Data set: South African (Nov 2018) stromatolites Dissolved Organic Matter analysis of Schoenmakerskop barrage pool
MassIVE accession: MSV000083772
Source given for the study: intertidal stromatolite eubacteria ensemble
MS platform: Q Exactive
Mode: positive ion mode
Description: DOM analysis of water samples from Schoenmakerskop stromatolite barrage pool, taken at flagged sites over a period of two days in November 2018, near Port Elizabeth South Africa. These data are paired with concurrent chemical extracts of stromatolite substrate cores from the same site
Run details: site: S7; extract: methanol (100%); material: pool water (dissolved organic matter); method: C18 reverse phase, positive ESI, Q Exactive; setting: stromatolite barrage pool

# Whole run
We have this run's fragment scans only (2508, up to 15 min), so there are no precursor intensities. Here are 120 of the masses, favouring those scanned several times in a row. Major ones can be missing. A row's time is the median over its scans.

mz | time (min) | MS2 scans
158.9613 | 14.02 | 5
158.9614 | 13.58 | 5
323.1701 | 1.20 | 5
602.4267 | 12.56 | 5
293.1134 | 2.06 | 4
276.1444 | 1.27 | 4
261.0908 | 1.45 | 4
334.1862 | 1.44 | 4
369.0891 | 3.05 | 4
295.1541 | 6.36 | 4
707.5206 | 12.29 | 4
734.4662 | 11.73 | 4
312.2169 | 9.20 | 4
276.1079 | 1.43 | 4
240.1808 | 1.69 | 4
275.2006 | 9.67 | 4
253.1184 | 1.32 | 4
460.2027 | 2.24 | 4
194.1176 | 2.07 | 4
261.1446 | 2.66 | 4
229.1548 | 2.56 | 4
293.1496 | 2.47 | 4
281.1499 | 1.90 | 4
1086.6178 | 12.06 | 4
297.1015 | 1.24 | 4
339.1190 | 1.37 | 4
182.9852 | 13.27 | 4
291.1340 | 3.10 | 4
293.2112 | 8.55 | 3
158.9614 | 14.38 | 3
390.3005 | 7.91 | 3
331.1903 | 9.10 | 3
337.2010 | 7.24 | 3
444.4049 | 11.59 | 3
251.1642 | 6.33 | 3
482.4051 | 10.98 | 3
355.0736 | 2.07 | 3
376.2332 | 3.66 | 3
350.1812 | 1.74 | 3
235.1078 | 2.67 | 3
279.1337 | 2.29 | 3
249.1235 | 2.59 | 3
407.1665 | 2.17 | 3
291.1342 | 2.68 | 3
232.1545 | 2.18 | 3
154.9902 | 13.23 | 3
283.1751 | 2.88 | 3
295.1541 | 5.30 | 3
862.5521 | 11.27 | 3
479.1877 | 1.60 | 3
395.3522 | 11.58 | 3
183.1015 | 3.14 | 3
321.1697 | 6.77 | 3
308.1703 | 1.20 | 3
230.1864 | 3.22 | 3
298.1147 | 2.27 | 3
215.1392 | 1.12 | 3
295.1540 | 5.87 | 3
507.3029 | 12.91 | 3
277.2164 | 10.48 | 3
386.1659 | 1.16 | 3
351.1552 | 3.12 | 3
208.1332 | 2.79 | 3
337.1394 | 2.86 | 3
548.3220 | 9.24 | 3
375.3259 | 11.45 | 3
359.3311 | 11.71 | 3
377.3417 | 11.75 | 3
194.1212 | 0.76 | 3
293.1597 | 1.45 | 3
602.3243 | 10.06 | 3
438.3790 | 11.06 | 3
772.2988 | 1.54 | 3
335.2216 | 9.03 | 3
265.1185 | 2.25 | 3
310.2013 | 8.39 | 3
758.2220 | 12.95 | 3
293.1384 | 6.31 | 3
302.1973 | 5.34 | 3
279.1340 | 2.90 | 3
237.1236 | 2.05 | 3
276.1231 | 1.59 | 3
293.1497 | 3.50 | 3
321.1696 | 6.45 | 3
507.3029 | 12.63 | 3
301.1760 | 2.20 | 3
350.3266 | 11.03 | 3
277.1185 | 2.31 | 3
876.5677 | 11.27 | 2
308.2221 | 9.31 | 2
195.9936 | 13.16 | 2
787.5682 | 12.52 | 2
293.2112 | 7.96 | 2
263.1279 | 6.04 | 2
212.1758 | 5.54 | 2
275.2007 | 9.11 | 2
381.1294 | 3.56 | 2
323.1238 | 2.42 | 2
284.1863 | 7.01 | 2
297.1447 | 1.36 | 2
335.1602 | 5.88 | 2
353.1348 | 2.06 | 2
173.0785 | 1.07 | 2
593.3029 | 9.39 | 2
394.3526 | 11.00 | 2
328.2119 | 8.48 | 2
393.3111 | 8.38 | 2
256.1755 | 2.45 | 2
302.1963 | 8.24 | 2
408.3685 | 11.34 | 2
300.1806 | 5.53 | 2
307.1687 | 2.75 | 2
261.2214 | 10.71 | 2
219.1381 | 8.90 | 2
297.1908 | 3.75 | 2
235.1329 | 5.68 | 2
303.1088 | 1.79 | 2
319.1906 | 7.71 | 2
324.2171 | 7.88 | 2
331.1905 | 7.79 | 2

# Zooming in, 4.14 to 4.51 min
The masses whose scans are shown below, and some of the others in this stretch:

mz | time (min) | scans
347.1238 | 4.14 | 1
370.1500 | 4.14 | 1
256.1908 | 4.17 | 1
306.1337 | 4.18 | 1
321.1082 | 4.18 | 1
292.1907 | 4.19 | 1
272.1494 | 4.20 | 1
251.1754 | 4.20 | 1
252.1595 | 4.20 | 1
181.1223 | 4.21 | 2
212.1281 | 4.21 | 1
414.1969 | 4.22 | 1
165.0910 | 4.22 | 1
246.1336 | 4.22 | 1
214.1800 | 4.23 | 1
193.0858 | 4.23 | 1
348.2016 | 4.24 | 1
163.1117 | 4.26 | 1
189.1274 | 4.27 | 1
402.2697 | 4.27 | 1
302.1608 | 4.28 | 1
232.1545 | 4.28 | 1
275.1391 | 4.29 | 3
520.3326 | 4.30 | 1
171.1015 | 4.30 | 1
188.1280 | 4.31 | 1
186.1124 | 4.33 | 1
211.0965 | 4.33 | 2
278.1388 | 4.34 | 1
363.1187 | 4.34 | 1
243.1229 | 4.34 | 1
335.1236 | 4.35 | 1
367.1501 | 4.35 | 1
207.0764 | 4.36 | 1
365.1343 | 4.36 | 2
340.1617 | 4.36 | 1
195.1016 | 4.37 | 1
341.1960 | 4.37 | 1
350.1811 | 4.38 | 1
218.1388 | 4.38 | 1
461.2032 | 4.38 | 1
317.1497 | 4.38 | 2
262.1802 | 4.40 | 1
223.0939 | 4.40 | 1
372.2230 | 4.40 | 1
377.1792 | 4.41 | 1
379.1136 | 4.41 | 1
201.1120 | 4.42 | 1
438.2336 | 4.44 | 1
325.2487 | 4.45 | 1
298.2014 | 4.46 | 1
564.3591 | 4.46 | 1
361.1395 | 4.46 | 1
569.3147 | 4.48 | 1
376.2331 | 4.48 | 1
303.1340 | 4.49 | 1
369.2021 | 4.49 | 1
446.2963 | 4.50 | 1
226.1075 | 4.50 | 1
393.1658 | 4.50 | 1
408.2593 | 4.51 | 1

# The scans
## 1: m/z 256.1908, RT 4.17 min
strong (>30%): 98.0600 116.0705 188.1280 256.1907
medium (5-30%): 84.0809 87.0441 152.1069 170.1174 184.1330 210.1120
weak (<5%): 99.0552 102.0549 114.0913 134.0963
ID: Ion formula C14H26NO3+; adduct and structure open. Confidence 0.93.
Annotated peaks: m/z 256.1907 C14H26NO3+ (precursor); m/z 188.1280 C9H18NO3+; m/z 184.1330 C10H18NO2+; m/z 170.1174 C9H16NO2+; m/z 152.1069 C9H14NO+; m/z 116.0705 C5H10NO2+; m/z 114.0913 C6H12NO+; m/z 98.0600 C5H8NO+; m/z 87.0441 C4H7O2+; m/z 84.0809 C5H10N+

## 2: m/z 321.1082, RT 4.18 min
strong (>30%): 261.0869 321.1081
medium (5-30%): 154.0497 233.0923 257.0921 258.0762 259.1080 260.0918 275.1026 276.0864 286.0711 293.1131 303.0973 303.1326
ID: Ion formula C15H17N2O6+; adduct and structure open. Confidence 0.98.
Annotated peaks: m/z 321.1081 C15H17N2O6+ (precursor); m/z 303.0973 C15H15N2O5+; m/z 293.1131 C14H17N2O5+; m/z 286.0711 C15H12NO5+; m/z 276.0864 C14H14NO5+; m/z 275.1026 C14H15N2O4+; m/z 261.0869 C13H13N2O4+; m/z 260.0918 C14H14NO4+; m/z 259.1080 C14H15N2O3+; m/z 258.0762 C14H12NO4+; m/z 257.0921 C14H13N2O3+; m/z 233.0923 C12H13N2O3+; m/z 154.0497 C7H8NO3+

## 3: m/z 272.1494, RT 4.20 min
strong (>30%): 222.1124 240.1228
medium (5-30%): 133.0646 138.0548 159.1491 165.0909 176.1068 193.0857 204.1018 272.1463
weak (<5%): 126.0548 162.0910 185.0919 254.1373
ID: C13H22NO5+; most likely C13H21NO5 as [M+H]+. No structure assigned. Confidence 0.95.
Annotated peaks: m/z 272.1463 C13H22NO5+ (precursor); m/z 240.1228 C12H18NO4+; m/z 222.1124 C12H16NO3+; m/z 204.1018 C12H14NO2+; m/z 193.0857 C11H13O3+; m/z 176.1068 C11H14NO+; m/z 165.0909 C10H13O2+; m/z 162.0910 C10H12NO+; m/z 138.0548 C7H8NO2+; m/z 133.0646 C9H9O+

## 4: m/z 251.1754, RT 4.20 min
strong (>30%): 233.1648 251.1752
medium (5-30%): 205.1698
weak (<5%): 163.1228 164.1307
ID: C14H23N2O2+; most likely C14H22N2O2 as [M+H]+. No structure assigned. Confidence 0.97.
Annotated peaks: m/z 251.1752 C14H23N2O2+ (precursor); m/z 233.1648 C14H21N2O+; m/z 205.1698 C13H21N2+

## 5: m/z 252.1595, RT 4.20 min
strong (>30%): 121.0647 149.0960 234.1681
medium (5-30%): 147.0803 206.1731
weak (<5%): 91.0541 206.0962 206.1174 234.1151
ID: Ion formula C14H22NO3+; adduct and structure open. Confidence 1.00.
Annotated peaks: m/z 149.0960 C10H13O+; m/z 147.0803 C10H11O+; m/z 121.0647 C8H9O+

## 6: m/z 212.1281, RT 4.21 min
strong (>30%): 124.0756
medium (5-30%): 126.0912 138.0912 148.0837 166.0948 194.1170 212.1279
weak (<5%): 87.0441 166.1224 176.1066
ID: Ion formula C11H18NO3+; adduct and structure open. Confidence 1.00.
Annotated peaks: m/z 212.1279 C11H18NO3+ (precursor); m/z 194.1170 C11H16NO2+; m/z 176.1066 C11H14NO+; m/z 166.1224 C10H16NO+; m/z 138.0912 C8H12NO+; m/z 126.0912 C7H12NO+; m/z 124.0756 C7H10NO+

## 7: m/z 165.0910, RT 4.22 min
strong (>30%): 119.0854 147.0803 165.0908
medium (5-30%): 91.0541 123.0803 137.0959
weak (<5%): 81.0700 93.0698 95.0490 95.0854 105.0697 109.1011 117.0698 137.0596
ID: Ion formula C10H13O2+; adduct and structure open. Confidence 1.00.
Annotated peaks: m/z 165.0908 C10H13O2+ (precursor); m/z 147.0803 C10H11O+; m/z 137.0959 C9H13O+; m/z 137.0596 C8H9O2+; m/z 119.0854 C9H11+; m/z 109.1011 C8H13+; m/z 105.0697 C8H9+; m/z 91.0541 C7H7+

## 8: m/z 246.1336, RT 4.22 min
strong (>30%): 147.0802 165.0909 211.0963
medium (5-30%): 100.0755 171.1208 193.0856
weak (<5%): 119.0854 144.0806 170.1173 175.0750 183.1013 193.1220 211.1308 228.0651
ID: C11H20NO5+; most likely C11H16O5 as [M+NH4]+. No structure assigned. Confidence 0.96.
Annotated peaks: m/z 211.0963 C11H15O4+; m/z 193.0856 C11H13O3+; m/z 170.1173 C9H16NO2+; m/z 165.0909 C10H13O2+; m/z 147.0802 C10H11O+; m/z 119.0854 C9H11+

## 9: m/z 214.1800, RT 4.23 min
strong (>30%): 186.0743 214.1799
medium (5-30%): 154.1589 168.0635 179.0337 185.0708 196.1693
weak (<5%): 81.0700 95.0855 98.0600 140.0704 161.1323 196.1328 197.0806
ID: C12H24NO2+; most likely C12H23NO2 as [M+H]+. No structure assigned.

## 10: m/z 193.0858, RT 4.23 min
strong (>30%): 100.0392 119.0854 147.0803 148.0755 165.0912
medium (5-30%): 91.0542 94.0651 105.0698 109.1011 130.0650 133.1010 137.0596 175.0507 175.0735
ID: Elutes with scan 8, and together they fit one molecule, C11H16O5, as [M+NH4]+ there and [M+H-2H2O]+ here. That would make the ion C11H13O3+.
Annotated peaks: m/z 165.0912 C10H13O2+; m/z 147.0803 C10H11O+; m/z 137.0596 C8H9O2+; m/z 119.0854 C9H11+; m/z 109.1011 C8H13+; m/z 105.0698 C8H9+; m/z 91.0542 C7H7+

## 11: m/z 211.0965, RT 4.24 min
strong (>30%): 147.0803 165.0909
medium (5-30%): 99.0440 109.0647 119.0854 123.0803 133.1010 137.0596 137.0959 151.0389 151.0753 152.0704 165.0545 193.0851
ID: Ion formula C11H15O4+; adduct and structure open. Confidence 1.00.
Annotated peaks: m/z 193.0851 C11H13O3+; m/z 165.0909 C10H13O2+; m/z 165.0545 C9H9O3+; m/z 151.0753 C9H11O2+; m/z 151.0389 C8H7O3+; m/z 147.0803 C10H11O+; m/z 137.0959 C9H13O+; m/z 137.0596 C8H9O2+; m/z 119.0854 C9H11+; m/z 109.0647 C7H9O+; m/z 99.0440 C5H7O2+

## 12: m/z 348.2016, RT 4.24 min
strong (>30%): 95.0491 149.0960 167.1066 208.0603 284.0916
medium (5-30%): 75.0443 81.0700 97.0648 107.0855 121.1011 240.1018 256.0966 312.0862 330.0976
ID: C16H30NO7+; most likely C16H26O7 as [M+NH4]+. No structure assigned. Confidence 0.99.
Annotated peaks: m/z 167.1066 C10H15O2+; m/z 149.0960 C10H13O+; m/z 107.0855 C8H11+; m/z 97.0648 C6H9O+; m/z 95.0491 C6H7O+; m/z 81.0700 C6H9+; m/z 75.0443 C3H7O2+

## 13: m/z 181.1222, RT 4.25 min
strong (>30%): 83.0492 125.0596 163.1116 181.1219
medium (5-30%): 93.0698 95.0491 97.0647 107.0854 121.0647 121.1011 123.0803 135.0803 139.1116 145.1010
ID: C11H17O2+; most likely C11H16O2 as [M+H]+. No structure assigned. Confidence 0.94.
Annotated peaks: m/z 181.1219 C11H17O2+ (precursor); m/z 163.1116 C11H15O+; m/z 139.1116 C9H15O+; m/z 125.0596 C7H9O2+; m/z 121.0647 C8H9O+; m/z 107.0854 C8H11+; m/z 97.0647 C6H9O+; m/z 95.0491 C6H7O+; m/z 93.0698 C7H9+; m/z 83.0492 C5H7O+
Structure candidates for C11H16O2 [M+H]+, most likely first: 3-methyl-1-(7-oxabicyclo[2.2.1]heptan-2-yl)but-2-en-1-one, CC(C)=CC(=O)C1CC2CCC1O2 10%; 2,2-dimethyl-5,6,7,8-tetrahydro-3H-chromen-4-one, CC1(C)CC(=O)C2=C(CCCC2)O1 6%; CC(C)=CC(=O)CC1CCCC1=O (in silico) 3%; none of these 81%

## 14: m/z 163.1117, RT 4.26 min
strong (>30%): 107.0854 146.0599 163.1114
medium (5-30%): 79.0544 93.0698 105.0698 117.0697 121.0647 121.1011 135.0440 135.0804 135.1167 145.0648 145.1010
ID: Ion formula C11H15O+; adduct and structure open. Confidence 1.00.
Annotated peaks: m/z 163.1114 C11H15O+ (precursor); m/z 135.1167 C10H15+; m/z 121.0647 C8H9O+; m/z 117.0697 C9H9+; m/z 107.0854 C8H11+; m/z 105.0698 C8H9+; m/z 93.0698 C7H9+; m/z 79.0544 C6H7+

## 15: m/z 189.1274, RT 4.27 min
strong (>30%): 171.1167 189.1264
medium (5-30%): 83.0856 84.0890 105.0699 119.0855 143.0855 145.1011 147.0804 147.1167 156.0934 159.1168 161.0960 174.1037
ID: Ion formula C13H17O+; adduct and structure open. Confidence 1.00.
Annotated peaks: m/z 189.1264 C13H17O+ (precursor); m/z 174.1037 C12H14O+•; m/z 171.1167 C13H15+; m/z 161.0960 C11H13O+; m/z 159.1168 C12H15+; m/z 156.0934 C12H12+•; m/z 147.1167 C11H15+; m/z 147.0804 C10H11O+; m/z 143.0855 C11H11+; m/z 119.0855 C9H11+; m/z 105.0699 C8H9+; m/z 83.0856 C6H11+

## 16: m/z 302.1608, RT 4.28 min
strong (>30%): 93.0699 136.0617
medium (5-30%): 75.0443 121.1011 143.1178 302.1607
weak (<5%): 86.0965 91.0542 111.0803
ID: Ranked ion formulas (unconfirmed): C15H20N5O2+ 0.61. The first would be C15H19N5O2 as [M+H]+. Under C15H20N5O2+: assigned ions: 143.1178 C7H15N2O+, 136.0617 C5H6N5+, 111.0803 C7H11O+, 93.0699 C7H9+, 86.0965 C5H12N+, 75.0443 C3H7O2+.

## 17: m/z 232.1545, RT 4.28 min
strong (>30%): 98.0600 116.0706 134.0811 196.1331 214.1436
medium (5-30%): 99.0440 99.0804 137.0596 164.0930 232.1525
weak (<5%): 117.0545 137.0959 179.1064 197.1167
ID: Ion formula C11H22NO4+; adduct and structure open. Confidence 1.00.
Annotated peaks: m/z 232.1525 C11H22NO4+ (precursor); m/z 214.1436 C11H20NO3+; m/z 196.1331 C11H18NO2+; m/z 179.1064 C11H15O2+; m/z 137.0596 C8H9O2+; m/z 134.0811 C5H12NO3+; m/z 116.0706 C5H10NO2+; m/z 99.0804 C6H11O+; m/z 99.0440 C5H7O2+; m/z 98.0600 C5H8NO+

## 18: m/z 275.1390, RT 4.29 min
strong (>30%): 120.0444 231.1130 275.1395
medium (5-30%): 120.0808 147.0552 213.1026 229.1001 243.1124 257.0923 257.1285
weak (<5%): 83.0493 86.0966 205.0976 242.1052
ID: Ion formula C15H19N2O3+; adduct and structure open. Confidence 0.99.
Annotated peaks: m/z 275.1395 C15H19N2O3+ (precursor); m/z 257.1285 C15H17N2O2+; m/z 243.1124 C14H15N2O2+; m/z 231.1130 C13H15N2O2+; m/z 213.1026 C13H13N2O+; m/z 205.0976 C11H13N2O2+; m/z 147.0552 C8H7N2O+; m/z 120.0808 C8H10N+; m/z 120.0444 C7H6NO+; m/z 86.0966 C5H12N+; m/z 83.0493 C5H7O+

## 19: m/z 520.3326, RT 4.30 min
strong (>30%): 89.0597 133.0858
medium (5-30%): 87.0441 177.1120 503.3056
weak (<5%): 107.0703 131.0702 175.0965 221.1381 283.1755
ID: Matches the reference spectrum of undecaethylene glycol. Formula C22H46O12, ion [M+NH4]+, structure OCCOCCOCCOCCOCCOCCOCCOCCOCCOCCOCCO. No standard was run, so an isomer is possible. Class: Organic oxygen compounds / Organooxygen compounds.
Annotated peaks: m/z 503.3056 C22H47O12+; m/z 221.1381 C10H21O5+ from *CCOCCOCCOCCOCCO; m/z 177.1120 C8H17O4+ from *CCOCCOCCOCCO; m/z 175.0965 C8H15O4+; m/z 131.0702 C6H11O3+; m/z 89.0597 C4H9O2+ from *CCOCCO; m/z 87.0441 C4H7O2+

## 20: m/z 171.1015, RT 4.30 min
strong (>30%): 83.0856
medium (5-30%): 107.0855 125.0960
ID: Ion formula C9H15O3+; adduct and structure open. Confidence 1.00.
Annotated peaks: m/z 125.0960 C8H13O+; m/z 107.0855 C8H11+; m/z 83.0856 C6H11+
Structure candidates, most likely first: Azelaic acid, O=C(O)CCCCCCCC(=O)O as [M+H-H2O]+ 26%; Diffusible extracellular factor, CC(=O)C(C)CC1CCOC1=O as [M+H]+ 5%; 3-Hexenyl pyruvate, CCC=CCCOC(=O)C(C)=O as [M+H]+ 3%; none of these 66%

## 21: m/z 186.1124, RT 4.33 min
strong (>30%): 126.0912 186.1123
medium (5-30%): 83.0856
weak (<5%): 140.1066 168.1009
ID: Ion formula C9H16NO3+; adduct and structure open. Confidence 0.99.
Annotated peaks: m/z 186.1123 C9H16NO3+ (precursor); m/z 126.0912 C7H12NO+; m/z 83.0856 C6H11+

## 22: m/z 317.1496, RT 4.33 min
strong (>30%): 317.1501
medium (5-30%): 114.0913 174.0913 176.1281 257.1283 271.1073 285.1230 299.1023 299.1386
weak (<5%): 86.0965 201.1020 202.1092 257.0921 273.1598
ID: Ion formula C17H21N2O4+; adduct and structure open. Confidence 0.95.
Annotated peaks: m/z 317.1501 C17H21N2O4+ (precursor); m/z 299.1386 C17H19N2O3+; m/z 285.1230 C16H17N2O3+; m/z 273.1598 C16H21N2O2+; m/z 271.1073 C15H15N2O3+; m/z 257.1283 C15H17N2O2+; m/z 257.0921 C14H13N2O3+; m/z 202.1092 C12H14N2O+•; m/z 201.1020 C12H13N2O+; m/z 174.0913 C11H12NO+; m/z 114.0913 C6H12NO+; m/z 86.0965 C5H12N+

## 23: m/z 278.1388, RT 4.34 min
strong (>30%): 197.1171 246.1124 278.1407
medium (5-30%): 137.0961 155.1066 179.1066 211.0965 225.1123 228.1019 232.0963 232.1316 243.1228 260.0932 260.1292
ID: Ion formula C15H20NO4+; adduct and structure open. Confidence 0.99.
Annotated peaks: m/z 278.1407 C15H20NO4+ (precursor); m/z 246.1124 C14H16NO3+; m/z 232.0963 C13H14NO3+; m/z 228.1019 C14H14NO2+; m/z 225.1123 C12H17O4+; m/z 211.0965 C11H15O4+; m/z 197.1171 C11H17O3+; m/z 179.1066 C11H15O2+; m/z 155.1066 C9H15O2+; m/z 137.0961 C9H13O+

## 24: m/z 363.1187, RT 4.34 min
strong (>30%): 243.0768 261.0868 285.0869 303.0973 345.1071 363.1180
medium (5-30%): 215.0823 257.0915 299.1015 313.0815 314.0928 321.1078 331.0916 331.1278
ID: Ion formula probably C17H19N2O7+. Confidence 0.82.
Annotated peaks: m/z 363.1180 C17H19N2O7+ (precursor); m/z 345.1071 C17H17N2O6+; m/z 331.0916 C16H15N2O6+; m/z 321.1078 C15H17N2O6+; m/z 313.0815 C16H13N2O5+; m/z 303.0973 C15H15N2O5+; m/z 299.1015 C16H15N2O4+; m/z 285.0869 C15H13N2O4+; m/z 261.0868 C13H13N2O4+; m/z 257.0915 C14H13N2O3+; m/z 243.0768 C13H11N2O3+; m/z 215.0823 C12H11N2O2+

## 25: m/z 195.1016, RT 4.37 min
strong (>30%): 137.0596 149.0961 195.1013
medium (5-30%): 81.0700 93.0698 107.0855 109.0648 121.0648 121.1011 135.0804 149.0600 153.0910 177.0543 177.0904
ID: Ion formula C11H15O3+; adduct and structure open. Confidence 1.00.
Annotated peaks: m/z 195.1013 C11H15O3+ (precursor); m/z 177.0904 C11H13O2+; m/z 153.0910 C9H13O2+; m/z 149.0961 C10H13O+; m/z 149.0600 C9H9O2+; m/z 137.0596 C8H9O2+; m/z 121.0648 C8H9O+; m/z 109.0648 C7H9O+; m/z 107.0855 C8H11+; m/z 93.0698 C7H9+; m/z 81.0700 C6H9+

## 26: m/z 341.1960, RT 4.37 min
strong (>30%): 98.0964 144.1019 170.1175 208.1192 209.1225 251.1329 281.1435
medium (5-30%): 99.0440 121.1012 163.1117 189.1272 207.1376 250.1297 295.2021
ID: Low-mass fragments fit 170.1175 C9H16NO2+, 163.1117 C11H15O+, 144.1019 C7H14NO2+, 99.0440 C5H7O2+, 98.0964 C6H12N+.

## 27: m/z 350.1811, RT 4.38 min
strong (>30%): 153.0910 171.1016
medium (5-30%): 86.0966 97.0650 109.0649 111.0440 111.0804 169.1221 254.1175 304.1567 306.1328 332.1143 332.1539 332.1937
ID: Ion formula probably C15H28NO8+. Confidence 0.56.
Annotated peaks: m/z 171.1016 C9H15O3+; m/z 169.1221 C10H17O2+; m/z 153.0910 C9H13O2+; m/z 111.0804 C7H11O+; m/z 111.0440 C6H7O2+; m/z 109.0649 C7H9O+; m/z 97.0650 C6H9O+; m/z 86.0966 C5H12N+

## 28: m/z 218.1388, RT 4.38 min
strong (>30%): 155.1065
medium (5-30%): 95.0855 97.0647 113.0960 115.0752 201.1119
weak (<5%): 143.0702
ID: Ion formula C10H20NO4+; adduct and structure open. Confidence 1.00.
Annotated peaks: m/z 201.1119 C10H17O4+; m/z 155.1065 C9H15O2+; m/z 143.0702 C7H11O3+; m/z 115.0752 C6H11O2+; m/z 113.0960 C7H13O+; m/z 97.0647 C6H9O+; m/z 95.0855 C7H11+

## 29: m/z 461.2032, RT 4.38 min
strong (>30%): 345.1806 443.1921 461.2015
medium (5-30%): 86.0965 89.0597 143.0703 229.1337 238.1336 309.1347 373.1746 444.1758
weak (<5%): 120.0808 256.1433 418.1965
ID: C22H29N4O7+; most likely C22H28N4O7 as [M+H]+. No structure assigned. Confidence 0.83. Class: Pteridines and derivatives.
Annotated peaks: m/z 461.2015 C22H29N4O7+ (precursor); m/z 444.1758 C22H26N3O7+; m/z 443.1921 C22H27N4O6+; m/z 418.1965 C21H28N3O6+; m/z 373.1746 C20H25N2O5+; m/z 345.1806 C19H25N2O4+; m/z 309.1347 C17H17N4O2+; m/z 238.1336 C15H16N3+; m/z 229.1337 C14H17N2O+; m/z 143.0703 C7H11O3+; m/z 120.0808 C8H10N+; m/z 89.0597 C4H9O2+; m/z 86.0965 C5H12N+

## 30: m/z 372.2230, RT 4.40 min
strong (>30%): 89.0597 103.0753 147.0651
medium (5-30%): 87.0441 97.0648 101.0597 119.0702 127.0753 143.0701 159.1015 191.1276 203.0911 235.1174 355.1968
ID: C15H34NO9+; most likely C15H30O9 as [M+NH4]+. No structure assigned. Confidence 0.74.
Annotated peaks: m/z 355.1968 C15H31O9+; m/z 203.0911 C9H15O5+; m/z 191.1276 C9H19O4+; m/z 159.1015 C8H15O3+; m/z 147.0651 C6H11O4+; m/z 143.0701 C7H11O3+; m/z 127.0753 C7H11O2+; m/z 119.0702 C5H11O3+; m/z 103.0753 C5H11O2+; m/z 101.0597 C5H9O2+; m/z 97.0648 C6H9O+; m/z 89.0597 C4H9O2+; m/z 87.0441 C4H7O2+

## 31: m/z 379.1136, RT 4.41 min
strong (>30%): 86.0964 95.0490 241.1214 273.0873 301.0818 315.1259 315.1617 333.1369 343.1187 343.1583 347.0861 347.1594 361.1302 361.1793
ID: Mass differences fit CH4O to 347.0861. Low-mass fragments fit 95.0490 C6H7O+, 86.0964 C5H12N+. Commonly read as 86.0964 (leucine or isoleucine immonium), though other structures fit.

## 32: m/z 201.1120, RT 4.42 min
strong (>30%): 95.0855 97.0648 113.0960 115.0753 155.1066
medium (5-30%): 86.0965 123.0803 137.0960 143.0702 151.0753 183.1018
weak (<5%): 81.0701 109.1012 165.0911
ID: Ion formula C10H17O4+; adduct and structure open. Possibly formed in the source. Confidence 0.99.
Annotated peaks: m/z 183.1018 C10H15O3+; m/z 155.1066 C9H15O2+; m/z 151.0753 C9H11O2+; m/z 143.0702 C7H11O3+; m/z 137.0960 C9H13O+; m/z 115.0753 C6H11O2+; m/z 113.0960 C7H13O+; m/z 97.0648 C6H9O+; m/z 95.0855 C7H11+

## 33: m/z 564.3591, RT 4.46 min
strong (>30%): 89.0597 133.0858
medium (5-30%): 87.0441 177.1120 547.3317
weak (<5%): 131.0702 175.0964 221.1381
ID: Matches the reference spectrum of dodecaethylene glycol. Formula C24H50O13, ion [M+NH4]+, structure C(COCCOCCOCCOCCO)OCCOCCOCCOCCOCCOCCOCCO.
Annotated peaks: m/z 547.3317 C24H51O13+; m/z 221.1381 C10H21O5+ from *CCOCCOCCOCCOCCO; m/z 177.1120 C8H17O4+ from *CCOCCOCCOCCO; m/z 175.0964 C8H15O4+; m/z 131.0702 C6H11O3+; m/z 89.0597 C4H9O2+ from *CCOCCO; m/z 87.0441 C4H7O2+

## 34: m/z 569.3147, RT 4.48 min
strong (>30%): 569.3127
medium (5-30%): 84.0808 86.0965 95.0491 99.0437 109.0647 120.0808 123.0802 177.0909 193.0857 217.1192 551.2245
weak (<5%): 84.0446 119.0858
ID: Comes out with scan 33, and together they fit one molecule, C24H50O13, as [M+NH4]+ there and [M+Na]+ here. Going by this scan only: Low-mass fragments fit 120.0808 C8H10N+, 119.0858 C9H11+, 109.0647 C7H9O+, 99.0437 C5H7O2+, 95.0491 C6H7O+, 86.0965 C5H12N+, 84.0808 C5H10N+, 84.0446 C4H6NO+. Commonly read as 120.0808 (phenylalanine immonium), 86.0965 (leucine or isoleucine immonium), 84.0808 (lysine or pipecolate immonium), though other structures fit.

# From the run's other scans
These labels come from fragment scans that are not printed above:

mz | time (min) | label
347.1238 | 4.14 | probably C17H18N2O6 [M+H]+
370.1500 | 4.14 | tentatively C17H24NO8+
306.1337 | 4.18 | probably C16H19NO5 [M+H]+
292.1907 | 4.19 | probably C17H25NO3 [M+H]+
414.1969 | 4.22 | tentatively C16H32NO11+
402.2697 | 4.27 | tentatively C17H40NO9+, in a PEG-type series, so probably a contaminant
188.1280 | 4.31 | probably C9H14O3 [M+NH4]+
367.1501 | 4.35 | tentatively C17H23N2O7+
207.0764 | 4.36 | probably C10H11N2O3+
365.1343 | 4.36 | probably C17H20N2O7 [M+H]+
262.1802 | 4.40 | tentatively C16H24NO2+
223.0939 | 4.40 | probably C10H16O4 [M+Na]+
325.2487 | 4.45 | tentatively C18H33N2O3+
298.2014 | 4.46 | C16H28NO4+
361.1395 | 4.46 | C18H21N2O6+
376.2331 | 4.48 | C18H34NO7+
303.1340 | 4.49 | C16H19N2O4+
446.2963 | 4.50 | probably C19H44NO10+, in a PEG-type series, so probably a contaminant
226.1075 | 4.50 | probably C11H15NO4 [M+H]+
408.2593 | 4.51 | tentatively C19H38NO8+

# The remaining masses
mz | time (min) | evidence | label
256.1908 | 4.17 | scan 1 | C14H26NO3+
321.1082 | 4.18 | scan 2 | C15H17N2O6+
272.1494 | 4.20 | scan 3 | probably C13H21NO5 [M+H]+
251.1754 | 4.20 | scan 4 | probably C14H22N2O2 [M+H]+
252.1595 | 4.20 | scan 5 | C14H22NO3+
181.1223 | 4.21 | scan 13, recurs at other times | probably C11H16O2 [M+H]+ (perhaps background, or a peak's tail)
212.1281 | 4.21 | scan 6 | C11H18NO3+
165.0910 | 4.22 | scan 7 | C10H13O2+
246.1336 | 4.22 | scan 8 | probably C11H16O5 [M+NH4]+
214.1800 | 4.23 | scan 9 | probably C12H23NO2 [M+H]+
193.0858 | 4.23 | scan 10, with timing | probably [M+H-2H2O]+ of the molecule that gives 246.1336 (C11H16O5)
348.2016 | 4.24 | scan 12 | probably C16H26O7 [M+NH4]+
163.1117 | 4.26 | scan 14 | C11H15O+
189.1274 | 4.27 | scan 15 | C13H17O+
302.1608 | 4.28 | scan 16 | no label
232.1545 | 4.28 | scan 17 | C11H22NO4+
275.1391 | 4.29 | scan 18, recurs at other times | C15H19N2O3+ (perhaps background, or a peak's tail)
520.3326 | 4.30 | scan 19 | putatively undecaethylene glycol, C22H46O12 [M+NH4]+, usually a lab contaminant
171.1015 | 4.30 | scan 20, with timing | probably [M+H]+ of the molecule that gives 188.1280 (C9H14O3)
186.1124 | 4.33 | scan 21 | C9H16NO3+
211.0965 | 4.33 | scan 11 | C11H15O4+
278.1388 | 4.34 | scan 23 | C15H20NO4+
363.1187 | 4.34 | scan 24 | tentatively C17H19N2O7+
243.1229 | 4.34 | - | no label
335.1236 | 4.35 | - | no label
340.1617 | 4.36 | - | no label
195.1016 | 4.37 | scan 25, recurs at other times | C11H15O3+ (perhaps background, or a peak's tail)
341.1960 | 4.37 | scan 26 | no label
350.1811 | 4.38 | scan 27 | tentatively C15H28NO8+
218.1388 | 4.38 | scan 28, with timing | probably [M+NH4]+ of the molecule that gives 223.0939 (C10H16O4)
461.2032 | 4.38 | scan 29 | probably C22H28N4O7 [M+H]+
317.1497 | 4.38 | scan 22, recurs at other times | C17H21N2O4+ (perhaps background, or a peak's tail)
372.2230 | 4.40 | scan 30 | probably C15H30O9 [M+NH4]+
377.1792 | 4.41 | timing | probably [M+Na]+ of the molecule that gives 372.2230 (C15H30O9)
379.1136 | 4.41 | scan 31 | no label
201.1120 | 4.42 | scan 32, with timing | probably [M+H]+ of the molecule that gives 223.0939 (C10H16O4)
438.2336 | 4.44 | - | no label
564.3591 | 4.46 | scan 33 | putatively dodecaethylene glycol, C24H50O13 [M+NH4]+, usually a lab contaminant
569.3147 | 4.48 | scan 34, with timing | probably [M+Na]+ of the molecule that gives 564.3591 (putatively dodecaethylene glycol), usually a lab contaminant
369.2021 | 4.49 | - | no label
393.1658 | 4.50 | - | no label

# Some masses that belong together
- At 4.22 min, 2 masses probably come from one molecule, C11H16O5: 246.1336 [M+NH4]+ and 193.0858 [M+H-2H2O]+.
- At 4.31 min, 2 masses probably come from one molecule, C9H14O3: 188.1280 [M+NH4]+ and 171.1015 [M+H]+.
- At 4.40 min, 3 masses probably come from one molecule, C10H16O4: 223.0939 [M+Na]+, 201.1120 [M+H]+ and 218.1388 [M+NH4]+.
- At 4.40 min, 2 masses probably come from one molecule, C15H30O9: 372.2230 [M+NH4]+ and 377.1792 [M+Na]+.
- At 4.46 min, 2 masses probably come from one molecule, putatively dodecaethylene glycol (C24H50O13), usually a lab contaminant: 564.3591 [M+NH4]+ and 569.3147 [M+Na]+.